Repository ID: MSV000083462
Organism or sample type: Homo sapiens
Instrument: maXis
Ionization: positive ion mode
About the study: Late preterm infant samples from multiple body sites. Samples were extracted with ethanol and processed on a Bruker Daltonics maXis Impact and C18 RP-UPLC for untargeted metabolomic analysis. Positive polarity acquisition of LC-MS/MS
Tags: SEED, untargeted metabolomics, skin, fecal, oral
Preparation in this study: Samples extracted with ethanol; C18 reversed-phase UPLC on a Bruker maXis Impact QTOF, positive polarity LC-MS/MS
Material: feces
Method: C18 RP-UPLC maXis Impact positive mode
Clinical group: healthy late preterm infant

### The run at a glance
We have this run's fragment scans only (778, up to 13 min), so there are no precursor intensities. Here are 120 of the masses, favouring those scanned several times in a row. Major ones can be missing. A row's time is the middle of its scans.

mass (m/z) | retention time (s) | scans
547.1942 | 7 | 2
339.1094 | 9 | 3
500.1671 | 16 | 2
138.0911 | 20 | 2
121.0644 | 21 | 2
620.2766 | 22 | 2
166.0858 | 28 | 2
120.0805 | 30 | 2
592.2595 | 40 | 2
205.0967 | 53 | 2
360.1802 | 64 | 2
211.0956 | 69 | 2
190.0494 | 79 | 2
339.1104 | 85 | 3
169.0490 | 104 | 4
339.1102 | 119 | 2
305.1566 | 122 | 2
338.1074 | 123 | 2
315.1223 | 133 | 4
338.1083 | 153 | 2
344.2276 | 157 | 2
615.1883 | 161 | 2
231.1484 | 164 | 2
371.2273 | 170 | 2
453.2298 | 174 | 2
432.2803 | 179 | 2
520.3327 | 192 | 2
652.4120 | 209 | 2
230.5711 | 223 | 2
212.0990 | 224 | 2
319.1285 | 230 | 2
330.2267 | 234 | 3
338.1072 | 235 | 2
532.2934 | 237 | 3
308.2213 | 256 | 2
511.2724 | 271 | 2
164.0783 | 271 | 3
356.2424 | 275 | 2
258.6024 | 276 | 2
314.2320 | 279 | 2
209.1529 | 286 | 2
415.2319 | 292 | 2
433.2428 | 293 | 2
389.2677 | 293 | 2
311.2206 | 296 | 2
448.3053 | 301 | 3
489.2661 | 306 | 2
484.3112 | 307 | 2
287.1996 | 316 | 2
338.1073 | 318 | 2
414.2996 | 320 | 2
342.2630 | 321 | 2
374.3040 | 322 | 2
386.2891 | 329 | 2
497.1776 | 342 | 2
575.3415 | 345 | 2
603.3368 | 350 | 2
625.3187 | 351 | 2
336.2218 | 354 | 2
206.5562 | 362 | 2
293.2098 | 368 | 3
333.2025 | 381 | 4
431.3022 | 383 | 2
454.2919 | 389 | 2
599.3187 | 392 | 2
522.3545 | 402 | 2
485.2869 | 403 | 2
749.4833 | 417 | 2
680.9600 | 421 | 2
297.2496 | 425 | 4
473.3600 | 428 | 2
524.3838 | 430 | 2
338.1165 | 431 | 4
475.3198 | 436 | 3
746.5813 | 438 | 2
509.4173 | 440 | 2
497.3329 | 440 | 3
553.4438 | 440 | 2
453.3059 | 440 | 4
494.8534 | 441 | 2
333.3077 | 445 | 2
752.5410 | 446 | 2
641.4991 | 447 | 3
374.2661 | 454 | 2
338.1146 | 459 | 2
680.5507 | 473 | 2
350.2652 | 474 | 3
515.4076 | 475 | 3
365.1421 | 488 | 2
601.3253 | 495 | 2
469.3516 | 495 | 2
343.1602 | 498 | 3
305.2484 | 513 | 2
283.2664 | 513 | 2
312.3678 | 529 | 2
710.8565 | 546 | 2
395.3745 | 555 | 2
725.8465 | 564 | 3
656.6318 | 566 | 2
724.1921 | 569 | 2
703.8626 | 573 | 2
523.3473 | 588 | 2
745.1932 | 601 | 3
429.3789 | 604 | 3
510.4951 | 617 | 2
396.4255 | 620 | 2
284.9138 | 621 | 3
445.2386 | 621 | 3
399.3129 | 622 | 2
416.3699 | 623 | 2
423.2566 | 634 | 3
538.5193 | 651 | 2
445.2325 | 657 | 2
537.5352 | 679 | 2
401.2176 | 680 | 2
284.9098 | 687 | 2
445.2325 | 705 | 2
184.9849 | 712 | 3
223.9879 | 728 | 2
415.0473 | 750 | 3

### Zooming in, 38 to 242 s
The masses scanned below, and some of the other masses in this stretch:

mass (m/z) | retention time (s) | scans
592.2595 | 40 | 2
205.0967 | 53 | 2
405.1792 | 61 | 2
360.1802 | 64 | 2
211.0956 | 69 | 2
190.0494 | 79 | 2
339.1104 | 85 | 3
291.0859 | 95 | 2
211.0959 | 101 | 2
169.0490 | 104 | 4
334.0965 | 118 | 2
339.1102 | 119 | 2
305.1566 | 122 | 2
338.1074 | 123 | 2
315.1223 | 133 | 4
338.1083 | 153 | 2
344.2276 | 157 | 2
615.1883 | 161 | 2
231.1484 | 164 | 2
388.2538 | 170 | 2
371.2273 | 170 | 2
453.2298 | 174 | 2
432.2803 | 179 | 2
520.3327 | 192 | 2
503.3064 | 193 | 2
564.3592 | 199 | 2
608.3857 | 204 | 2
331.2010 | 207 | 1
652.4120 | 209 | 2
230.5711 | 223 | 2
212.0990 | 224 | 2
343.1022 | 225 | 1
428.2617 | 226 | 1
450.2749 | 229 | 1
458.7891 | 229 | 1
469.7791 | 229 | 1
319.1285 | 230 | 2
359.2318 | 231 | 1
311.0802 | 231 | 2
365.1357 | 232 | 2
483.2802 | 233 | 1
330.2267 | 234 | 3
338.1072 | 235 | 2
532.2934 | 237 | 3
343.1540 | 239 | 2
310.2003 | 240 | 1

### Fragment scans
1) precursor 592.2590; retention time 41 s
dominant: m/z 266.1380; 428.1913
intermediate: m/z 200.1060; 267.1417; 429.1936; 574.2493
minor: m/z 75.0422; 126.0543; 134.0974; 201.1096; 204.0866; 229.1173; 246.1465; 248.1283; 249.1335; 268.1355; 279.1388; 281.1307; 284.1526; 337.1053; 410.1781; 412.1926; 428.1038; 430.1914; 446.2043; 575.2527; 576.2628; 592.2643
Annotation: C26H42NO14+; most likely C26H41NO14 as [M+H]+. No structure assigned. Class: Organooxygen compounds.
Annotated peaks: 592.2643: C26H42NO14+ (precursor) | 574.2493: C26H40NO13+ loss of H2O | 428.1913: C20H30NO9+ | 410.1781: C20H28NO8+ | 266.1380: C14H20NO4+ | 248.1283: C14H18NO3+ | 200.1060: C13H14NO+ | 126.0543: C6H8NO2+

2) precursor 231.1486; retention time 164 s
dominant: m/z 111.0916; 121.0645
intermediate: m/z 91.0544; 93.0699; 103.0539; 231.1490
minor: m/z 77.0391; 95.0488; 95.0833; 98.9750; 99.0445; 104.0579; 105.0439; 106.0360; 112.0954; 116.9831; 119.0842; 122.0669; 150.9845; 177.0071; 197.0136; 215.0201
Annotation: The ion is C14H19N2O+.
Annotated peaks: 231.1490: C14H19N2O+ (precursor) | 121.0645: C8H9O+ | 111.0916: C6H11N2+ | 105.0439: C6H5N2+ | 103.0539: C8H7+ | 95.0488: C6H7O+ | 93.0699: C7H9+ | 91.0544: C7H7+ | 77.0391: C6H5+

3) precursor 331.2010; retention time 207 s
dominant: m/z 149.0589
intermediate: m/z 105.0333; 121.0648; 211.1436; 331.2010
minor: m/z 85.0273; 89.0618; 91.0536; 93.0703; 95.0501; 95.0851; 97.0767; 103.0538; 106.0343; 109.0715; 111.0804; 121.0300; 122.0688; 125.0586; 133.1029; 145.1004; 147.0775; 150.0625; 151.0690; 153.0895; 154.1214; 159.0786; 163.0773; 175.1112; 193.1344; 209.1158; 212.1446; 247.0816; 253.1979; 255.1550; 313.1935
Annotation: C19H27N2O3+; most likely C19H26N2O3 as [M+H]+. No structure assigned.
Annotated peaks: 331.2010: C19H27N2O3+ (precursor) | 211.1436: C11H19N2O2+ | 149.0589: C9H9O2+ | 121.0648: C8H9O+ | 105.0333: C7H5O+

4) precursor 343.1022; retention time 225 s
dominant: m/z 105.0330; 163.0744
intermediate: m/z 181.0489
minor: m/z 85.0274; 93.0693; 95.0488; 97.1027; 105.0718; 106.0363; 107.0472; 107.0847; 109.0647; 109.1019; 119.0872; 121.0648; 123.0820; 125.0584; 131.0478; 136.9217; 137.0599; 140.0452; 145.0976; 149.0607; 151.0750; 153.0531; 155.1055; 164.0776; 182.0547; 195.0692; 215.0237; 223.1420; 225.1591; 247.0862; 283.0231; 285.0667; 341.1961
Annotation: [M+H-H2O]+ of C15H20O10; a weak lead is COc1cc(C(=O)OCC2OC(O)C(O)C(O)C2O)cc(OC)c1O or something close to it. This scan alone may not settle the call.
Annotated peaks: 181.0489: C9H9O4+ | 163.0744: C10H11O2+ | 153.0531: C8H9O3+ | 131.0478: C9H7O+ | 121.0648: C8H9O+ | 105.0330: C7H5O+ | 95.0488: C6H7O+
Possible structures for C15H20O10 [M+H-H2O]+ (probability): COc1cc(C(=O)OCC2OC(O)C(O)C(O)C2O)cc(OC)c1O: 24% | Benzoic acid + 1O, 2MeO, O-Hex, COc1cc(C(=O)OC2OC(CO)C(O)C(O)C2O)cc(OC)c1O: 7% | COc1cc(C(=O)OC2C(O)OC(CO)C(O)C2O)cc(OC)c1O: 4% | COc1cc(C(=O)OC2C(O)C(O)OC(CO)C2O)cc(OC)c1O (in silico): 3% | none of these: 62%

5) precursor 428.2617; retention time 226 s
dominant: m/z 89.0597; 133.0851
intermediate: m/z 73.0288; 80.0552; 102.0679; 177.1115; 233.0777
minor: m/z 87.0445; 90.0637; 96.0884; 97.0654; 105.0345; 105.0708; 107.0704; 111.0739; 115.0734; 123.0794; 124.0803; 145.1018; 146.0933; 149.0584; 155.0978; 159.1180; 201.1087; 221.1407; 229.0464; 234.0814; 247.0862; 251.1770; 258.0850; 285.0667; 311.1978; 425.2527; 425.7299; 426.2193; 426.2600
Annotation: Best ion formula, uncertain: C22H38NO7+. The call may need more than this one scan.
Annotated peaks: 177.1115: C8H17O4+ | 149.0584: C9H9O2+ | 133.0851: C6H13O3+ | 123.0794: C8H11O+ | 107.0704: C4H11O3+ | 97.0654: C6H9O+ | 89.0597: C4H9O2+ | 87.0445: C4H7O2+ | 73.0288: C3H5O2+

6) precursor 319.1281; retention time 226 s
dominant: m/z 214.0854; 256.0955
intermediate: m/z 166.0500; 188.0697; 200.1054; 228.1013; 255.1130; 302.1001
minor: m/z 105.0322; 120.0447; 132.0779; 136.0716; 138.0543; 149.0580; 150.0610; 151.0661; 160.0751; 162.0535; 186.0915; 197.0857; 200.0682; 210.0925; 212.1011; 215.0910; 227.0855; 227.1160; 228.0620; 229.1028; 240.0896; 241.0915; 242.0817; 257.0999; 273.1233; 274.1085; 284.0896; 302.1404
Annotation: C16H19N2O5+; most likely C16H18N2O5 as [M+H]+. No structure assigned.
Annotated peaks: 302.1001: C16H16NO5+ loss of NH3 | 284.0896: C16H14NO4+ loss of H2O + NH3 | 273.1233: C15H17N2O3+ loss of CH2O2 | 256.0955: C15H14NO3+ loss of CH5NO2 | 255.1130: C15H15N2O2+ loss of CH2O2 + H2O | 228.1013: C14H14NO2+ loss of C2H5NO3 | 227.1160: C14H15N2O+ loss of C2H4O4 | 214.0854: C13H12NO2+ | 200.1054: C13H14NO+ | 188.0697: C11H10NO2+ | 186.0915: C12H12NO+ | 166.0500: C8H8NO3+ | 162.0535: C9H8NO2+ | 160.0751: C10H10NO+ | 138.0543: C7H8NO2+ | 120.0447: C7H6NO+ | 105.0322: C7H5O+

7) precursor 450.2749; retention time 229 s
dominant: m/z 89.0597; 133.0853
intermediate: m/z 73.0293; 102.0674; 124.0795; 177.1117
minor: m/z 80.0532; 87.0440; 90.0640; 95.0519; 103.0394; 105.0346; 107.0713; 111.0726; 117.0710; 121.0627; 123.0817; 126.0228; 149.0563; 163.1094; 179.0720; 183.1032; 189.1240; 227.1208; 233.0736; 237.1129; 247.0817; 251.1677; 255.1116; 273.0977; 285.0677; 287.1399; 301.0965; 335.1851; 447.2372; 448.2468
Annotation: Small ions: 103.0394 C4H7O3+, 89.0597 C4H9O2+, 87.0440 C4H7O2+.

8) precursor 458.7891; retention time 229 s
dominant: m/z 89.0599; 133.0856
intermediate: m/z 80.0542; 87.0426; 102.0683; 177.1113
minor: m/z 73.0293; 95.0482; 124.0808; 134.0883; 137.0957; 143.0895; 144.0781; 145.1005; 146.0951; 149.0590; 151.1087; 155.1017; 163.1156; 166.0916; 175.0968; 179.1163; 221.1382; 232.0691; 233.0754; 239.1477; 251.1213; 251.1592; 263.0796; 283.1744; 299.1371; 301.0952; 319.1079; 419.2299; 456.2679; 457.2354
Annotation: Small ions: 133.0856 C6H13O3+, 89.0599 C4H9O2+.

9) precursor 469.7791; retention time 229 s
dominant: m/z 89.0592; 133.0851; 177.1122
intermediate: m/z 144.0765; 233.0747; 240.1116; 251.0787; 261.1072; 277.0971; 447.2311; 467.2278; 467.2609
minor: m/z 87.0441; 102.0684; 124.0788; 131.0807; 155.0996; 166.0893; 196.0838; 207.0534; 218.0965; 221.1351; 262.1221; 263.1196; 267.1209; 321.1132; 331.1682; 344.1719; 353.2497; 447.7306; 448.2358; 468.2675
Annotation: Small ions: 131.0807 C5H11N2O2+, 89.0592 C4H9O2+, 87.0441 C4H7O2+.

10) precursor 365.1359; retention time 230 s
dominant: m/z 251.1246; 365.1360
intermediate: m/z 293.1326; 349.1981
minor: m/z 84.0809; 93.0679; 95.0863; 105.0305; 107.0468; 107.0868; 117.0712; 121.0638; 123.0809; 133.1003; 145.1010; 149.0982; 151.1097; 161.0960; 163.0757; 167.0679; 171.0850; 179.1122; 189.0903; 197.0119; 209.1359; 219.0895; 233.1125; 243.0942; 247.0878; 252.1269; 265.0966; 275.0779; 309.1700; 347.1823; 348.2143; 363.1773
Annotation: Best ion formula, uncertain: C20H22NaO5+.

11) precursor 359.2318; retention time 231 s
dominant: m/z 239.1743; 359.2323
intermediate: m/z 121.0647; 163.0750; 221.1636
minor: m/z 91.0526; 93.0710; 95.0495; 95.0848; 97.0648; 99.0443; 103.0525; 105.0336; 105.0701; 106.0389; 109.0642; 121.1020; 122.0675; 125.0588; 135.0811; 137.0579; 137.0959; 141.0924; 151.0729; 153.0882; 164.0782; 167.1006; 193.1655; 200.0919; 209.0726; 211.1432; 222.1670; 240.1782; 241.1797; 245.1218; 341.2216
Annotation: C21H31N2O3+; most likely C21H30N2O3 as [M+H]+. No structure assigned.
Annotated peaks: 359.2323: C21H31N2O3+ (precursor) | 341.2216: C21H29N2O2+ loss of H2O | 239.1743: C13H23N2O2+ | 221.1636: C13H21N2O+ | 163.0750: C10H11O2+ | 121.0647: C8H9O+ | 105.0336: C7H5O+

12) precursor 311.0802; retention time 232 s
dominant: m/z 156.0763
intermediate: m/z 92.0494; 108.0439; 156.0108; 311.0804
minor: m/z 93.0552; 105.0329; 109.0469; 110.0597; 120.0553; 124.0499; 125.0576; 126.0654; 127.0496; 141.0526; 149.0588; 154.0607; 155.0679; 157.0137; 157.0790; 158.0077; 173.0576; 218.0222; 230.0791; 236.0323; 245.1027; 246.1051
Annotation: [M+H]+ of C12H14N4O4S, probably Sulfadimethoxine, COc1cc(NS(=O)(=O)c2ccc(N)cc2)nc(OC)n1. Class: Benzene and substituted derivatives.
Annotated peaks: 311.0804: C12H15N4O4S+ (precursor) | 245.1027: C12H13N4O2+ loss of H2O2S | 218.0222: C6H8N3O4S+ from *S(=O)(=O)Nc1cc(OC)nc(OC)n1 | 156.0763: C6H10N3O2+ from *Nc1cc(OC)nc(OC)n1 | 156.0108: C6H6NO2S+ from *S(=O)(=O)c1ccc(N)cc1 | 154.0607: C6H8N3O2+ from *Nc1cc(OC)nc(OC)n1 | 108.0439: C6H6NO+ | 92.0494: C6H6N+ from *c1ccc(N)cc1
Possible structures for C12H14N4O4S [M+H]+ (probability): Sulfadimethoxine, COc1cc(NS(=O)(=O)c2ccc(N)cc2)nc(OC)n1: 79% | sulphamoprine, COc1cc(OC)nc(NS(=O)(=O)c2ccc(N)cc2)n1: 9% | Sulfadoxine, COc1ncnc(NS(=O)(=O)c2ccc(N)cc2)c1OC: 5% | none of these: 7%

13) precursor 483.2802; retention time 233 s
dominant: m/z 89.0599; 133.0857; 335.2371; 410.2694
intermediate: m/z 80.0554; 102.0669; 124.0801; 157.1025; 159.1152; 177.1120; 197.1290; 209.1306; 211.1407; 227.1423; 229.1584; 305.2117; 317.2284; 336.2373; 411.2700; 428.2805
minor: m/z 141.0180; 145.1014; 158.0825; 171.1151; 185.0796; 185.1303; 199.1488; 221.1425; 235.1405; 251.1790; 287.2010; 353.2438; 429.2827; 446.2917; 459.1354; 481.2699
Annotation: Small ions: 145.1014 C11H13+, 141.0180 C6H5O4+, 133.0857 C6H13O3+, 89.0599 C4H9O2+.

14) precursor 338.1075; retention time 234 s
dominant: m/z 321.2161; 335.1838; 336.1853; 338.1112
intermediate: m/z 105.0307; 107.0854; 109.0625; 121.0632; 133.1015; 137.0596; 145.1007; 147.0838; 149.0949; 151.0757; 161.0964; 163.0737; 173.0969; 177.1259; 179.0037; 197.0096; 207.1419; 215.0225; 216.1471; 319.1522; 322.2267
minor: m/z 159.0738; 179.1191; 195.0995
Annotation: Small ions: 137.0596 C8H9O2+, 107.0854 C8H11+.

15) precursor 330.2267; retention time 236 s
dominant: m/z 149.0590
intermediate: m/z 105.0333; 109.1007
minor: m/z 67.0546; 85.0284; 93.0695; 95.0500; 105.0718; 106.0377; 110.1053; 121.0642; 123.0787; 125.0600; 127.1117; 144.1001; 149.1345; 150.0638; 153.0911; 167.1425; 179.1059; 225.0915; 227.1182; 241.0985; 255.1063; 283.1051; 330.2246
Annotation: Best ion formula, uncertain: C17H32NO5+. This scan alone may not settle the call.
Annotated peaks: 330.2246: C17H32NO5+ (precursor) | 149.0590: C9H9O2+ | 127.1117: C8H15O+ | 109.1007: C8H13+ | 105.0333: C7H5O+

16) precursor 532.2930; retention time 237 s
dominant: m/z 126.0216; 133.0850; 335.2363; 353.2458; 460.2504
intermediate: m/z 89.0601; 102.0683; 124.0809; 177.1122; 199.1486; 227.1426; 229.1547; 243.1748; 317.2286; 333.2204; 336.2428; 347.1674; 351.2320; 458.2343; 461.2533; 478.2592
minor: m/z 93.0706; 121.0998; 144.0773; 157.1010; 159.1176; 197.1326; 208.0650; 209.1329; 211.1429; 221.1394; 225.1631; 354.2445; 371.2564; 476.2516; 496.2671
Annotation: C26H46NO8S+; most likely C26H45NO8S as [M+H]+. No structure assigned. Class: Steroids and steroid derivatives.
Annotated peaks: 478.2592: C26H40NO5S+ loss of 3 H2O | 460.2504: C26H38NO4S+ | 371.2564: C24H35O3+ | 354.2445: C20H36NO2S+ | 353.2458: C24H33O2+ | 351.2320: C24H31O2+ | 347.1674: C16H27O8+ | 336.2428: C24H32O+• | 335.2363: C24H31O+ | 333.2204: C24H29O+ | 317.2286: C21H33S+ | 227.1426: C16H19O+ | 225.1631: C17H21+ | 221.1394: C13H19NO2+• | 197.1326: C15H17+ | 177.1122: C8H17O4+ | 157.1010: C12H13+ | 133.0850: C6H13O3+ | 126.0216: C2H8NO3S+ | 121.0998: C9H13+ | 89.0601: C4H9O2+
Possible structures for C26H45NO8S [M+H]+ (probability): CC(CCC(=O)NCCS(=O)(=O)O)C1CCC2C3C(O)CC4C(O)C(O)CCC4(C)C3CC(O)C12C: 8% | CC(CCC(=O)NCCS(=O)(=O)O)C1CCC2(O)C3C(O)CC4CC(O)CC(O)C4(C)C3CCC12C: 5% | CC(CCC(=O)NCCS(=O)(=O)O)C1CCC2C3C(O)C(O)C4CC(O)CCC4(C)C3CC(O)C12C (in silico): 3% | none of these: 84%

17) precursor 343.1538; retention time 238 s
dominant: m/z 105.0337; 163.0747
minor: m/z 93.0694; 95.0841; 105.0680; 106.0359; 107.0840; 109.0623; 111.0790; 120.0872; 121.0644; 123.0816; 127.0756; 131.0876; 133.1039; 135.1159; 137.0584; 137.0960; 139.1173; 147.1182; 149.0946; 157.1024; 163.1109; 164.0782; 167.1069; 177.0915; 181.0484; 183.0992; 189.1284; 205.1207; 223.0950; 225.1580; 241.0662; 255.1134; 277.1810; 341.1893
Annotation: C20H23O5+; most likely C20H22O5 as [M+H]+. No structure assigned.
Annotated peaks: 181.0484: C9H9O4+ | 163.1109: C11H15O+ | 163.0747: C10H11O2+ | 149.0946: C10H13O+ | 137.0584: C8H9O2+ | 127.0756: C7H11O2+ | 121.0644: C8H9O+ | 105.0337: C7H5O+ | 93.0694: C7H9+

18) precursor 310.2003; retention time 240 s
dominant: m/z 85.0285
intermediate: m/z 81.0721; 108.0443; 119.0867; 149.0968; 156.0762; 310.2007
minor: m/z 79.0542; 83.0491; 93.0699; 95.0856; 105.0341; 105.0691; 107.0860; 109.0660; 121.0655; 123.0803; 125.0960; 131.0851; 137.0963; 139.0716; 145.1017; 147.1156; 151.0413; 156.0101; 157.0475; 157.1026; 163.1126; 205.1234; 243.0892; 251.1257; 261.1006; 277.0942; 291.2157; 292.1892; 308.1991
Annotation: Lipid: CAR 10:3 (C17H27NO4, [M+H]+).
Annotated peaks: 292.1892: C17H26NO3+ loss of H2O | 251.1257: C14H19O4+ loss of C3H9N | 147.1156: C11H15+ | 137.0963: C9H13O+ | 131.0851: C10H11+ | 125.0960: C8H13O+ | 123.0803: C8H11O+ | 108.0443: C6H6NO+ | 107.0860: C8H11+ | 105.0691: C8H9+ | 105.0341: C7H5O+ | 95.0856: C7H11+ | 93.0699: C7H9+ | 85.0285: C4H5O2+ | 83.0491: C5H7O+ | 79.0542: C6H7+

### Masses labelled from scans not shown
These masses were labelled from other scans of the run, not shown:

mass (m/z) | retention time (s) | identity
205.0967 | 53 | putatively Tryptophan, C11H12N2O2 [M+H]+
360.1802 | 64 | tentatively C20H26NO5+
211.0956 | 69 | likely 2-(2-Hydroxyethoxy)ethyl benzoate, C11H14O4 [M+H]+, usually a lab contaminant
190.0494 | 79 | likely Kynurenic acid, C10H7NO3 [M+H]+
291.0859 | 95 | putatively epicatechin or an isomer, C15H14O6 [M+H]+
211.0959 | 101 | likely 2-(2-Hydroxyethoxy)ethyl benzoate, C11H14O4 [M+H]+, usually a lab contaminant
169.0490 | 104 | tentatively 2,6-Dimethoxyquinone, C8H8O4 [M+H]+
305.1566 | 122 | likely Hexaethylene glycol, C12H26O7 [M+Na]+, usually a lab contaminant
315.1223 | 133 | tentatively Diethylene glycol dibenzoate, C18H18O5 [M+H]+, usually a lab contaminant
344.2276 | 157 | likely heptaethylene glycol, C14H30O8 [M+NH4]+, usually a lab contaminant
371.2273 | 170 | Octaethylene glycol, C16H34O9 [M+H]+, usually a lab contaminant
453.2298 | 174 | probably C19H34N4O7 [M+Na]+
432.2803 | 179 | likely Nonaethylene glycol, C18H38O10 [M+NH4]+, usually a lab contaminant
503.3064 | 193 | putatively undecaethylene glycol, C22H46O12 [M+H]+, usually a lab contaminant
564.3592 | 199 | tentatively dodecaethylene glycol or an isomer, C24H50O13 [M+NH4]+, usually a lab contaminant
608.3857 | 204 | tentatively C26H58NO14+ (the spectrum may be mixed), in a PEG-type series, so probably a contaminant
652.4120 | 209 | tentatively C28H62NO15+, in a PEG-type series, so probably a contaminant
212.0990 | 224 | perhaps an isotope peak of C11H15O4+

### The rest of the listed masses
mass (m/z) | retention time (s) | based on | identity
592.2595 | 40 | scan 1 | probably C26H41NO14 [M+H]+
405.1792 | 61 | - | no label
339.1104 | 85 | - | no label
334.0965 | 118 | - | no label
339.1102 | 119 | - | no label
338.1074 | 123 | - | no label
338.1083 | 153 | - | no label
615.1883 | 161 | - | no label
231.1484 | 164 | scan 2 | C14H19N2O+
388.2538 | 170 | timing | probably [M+NH4]+ of the molecule that gives 371.2273 (Octaethylene glycol), usually a lab contaminant
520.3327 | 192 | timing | probably [M+NH4]+ of the molecule that gives 503.3064 (putatively undecaethylene glycol), usually a lab contaminant
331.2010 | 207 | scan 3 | probably C19H26N2O3 [M+H]+
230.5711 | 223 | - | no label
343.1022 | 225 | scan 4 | tentatively COc1cc(C(=O)OCC2OC(O)C(O)C(O)C2O)cc(OC)c1O or an isomer, C15H20O10 [M+H-H2O]+
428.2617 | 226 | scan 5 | tentatively C22H38NO7+
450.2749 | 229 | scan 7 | no label
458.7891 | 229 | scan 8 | no label
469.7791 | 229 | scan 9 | no label
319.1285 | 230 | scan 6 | probably C16H18N2O5 [M+H]+
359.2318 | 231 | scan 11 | probably C21H30N2O3 [M+H]+
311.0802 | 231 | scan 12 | likely Sulfadimethoxine, C12H14N4O4S [M+H]+, often an added standard
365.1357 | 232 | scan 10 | tentatively C20H22NaO5+
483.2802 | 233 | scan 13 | no label
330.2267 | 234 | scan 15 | tentatively C17H32NO5+
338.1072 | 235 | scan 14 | no label
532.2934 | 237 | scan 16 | probably C26H45NO8S [M+H]+
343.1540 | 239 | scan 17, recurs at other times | probably C20H22O5 [M+H]+ (perhaps background, or a peak's tail)
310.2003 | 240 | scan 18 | CAR 10:3, C17H27NO4 [M+H]+

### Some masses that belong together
- At 170 s, 2 masses probably come from one molecule, Octaethylene glycol (C16H34O9), usually a lab contaminant: 371.2273 [M+H]+ and 388.2538 [M+NH4]+.
- At 193 s, 2 masses probably come from one molecule, putatively undecaethylene glycol (C22H46O12), usually a lab contaminant: 503.3064 [M+H]+ and 520.3327 [M+NH4]+.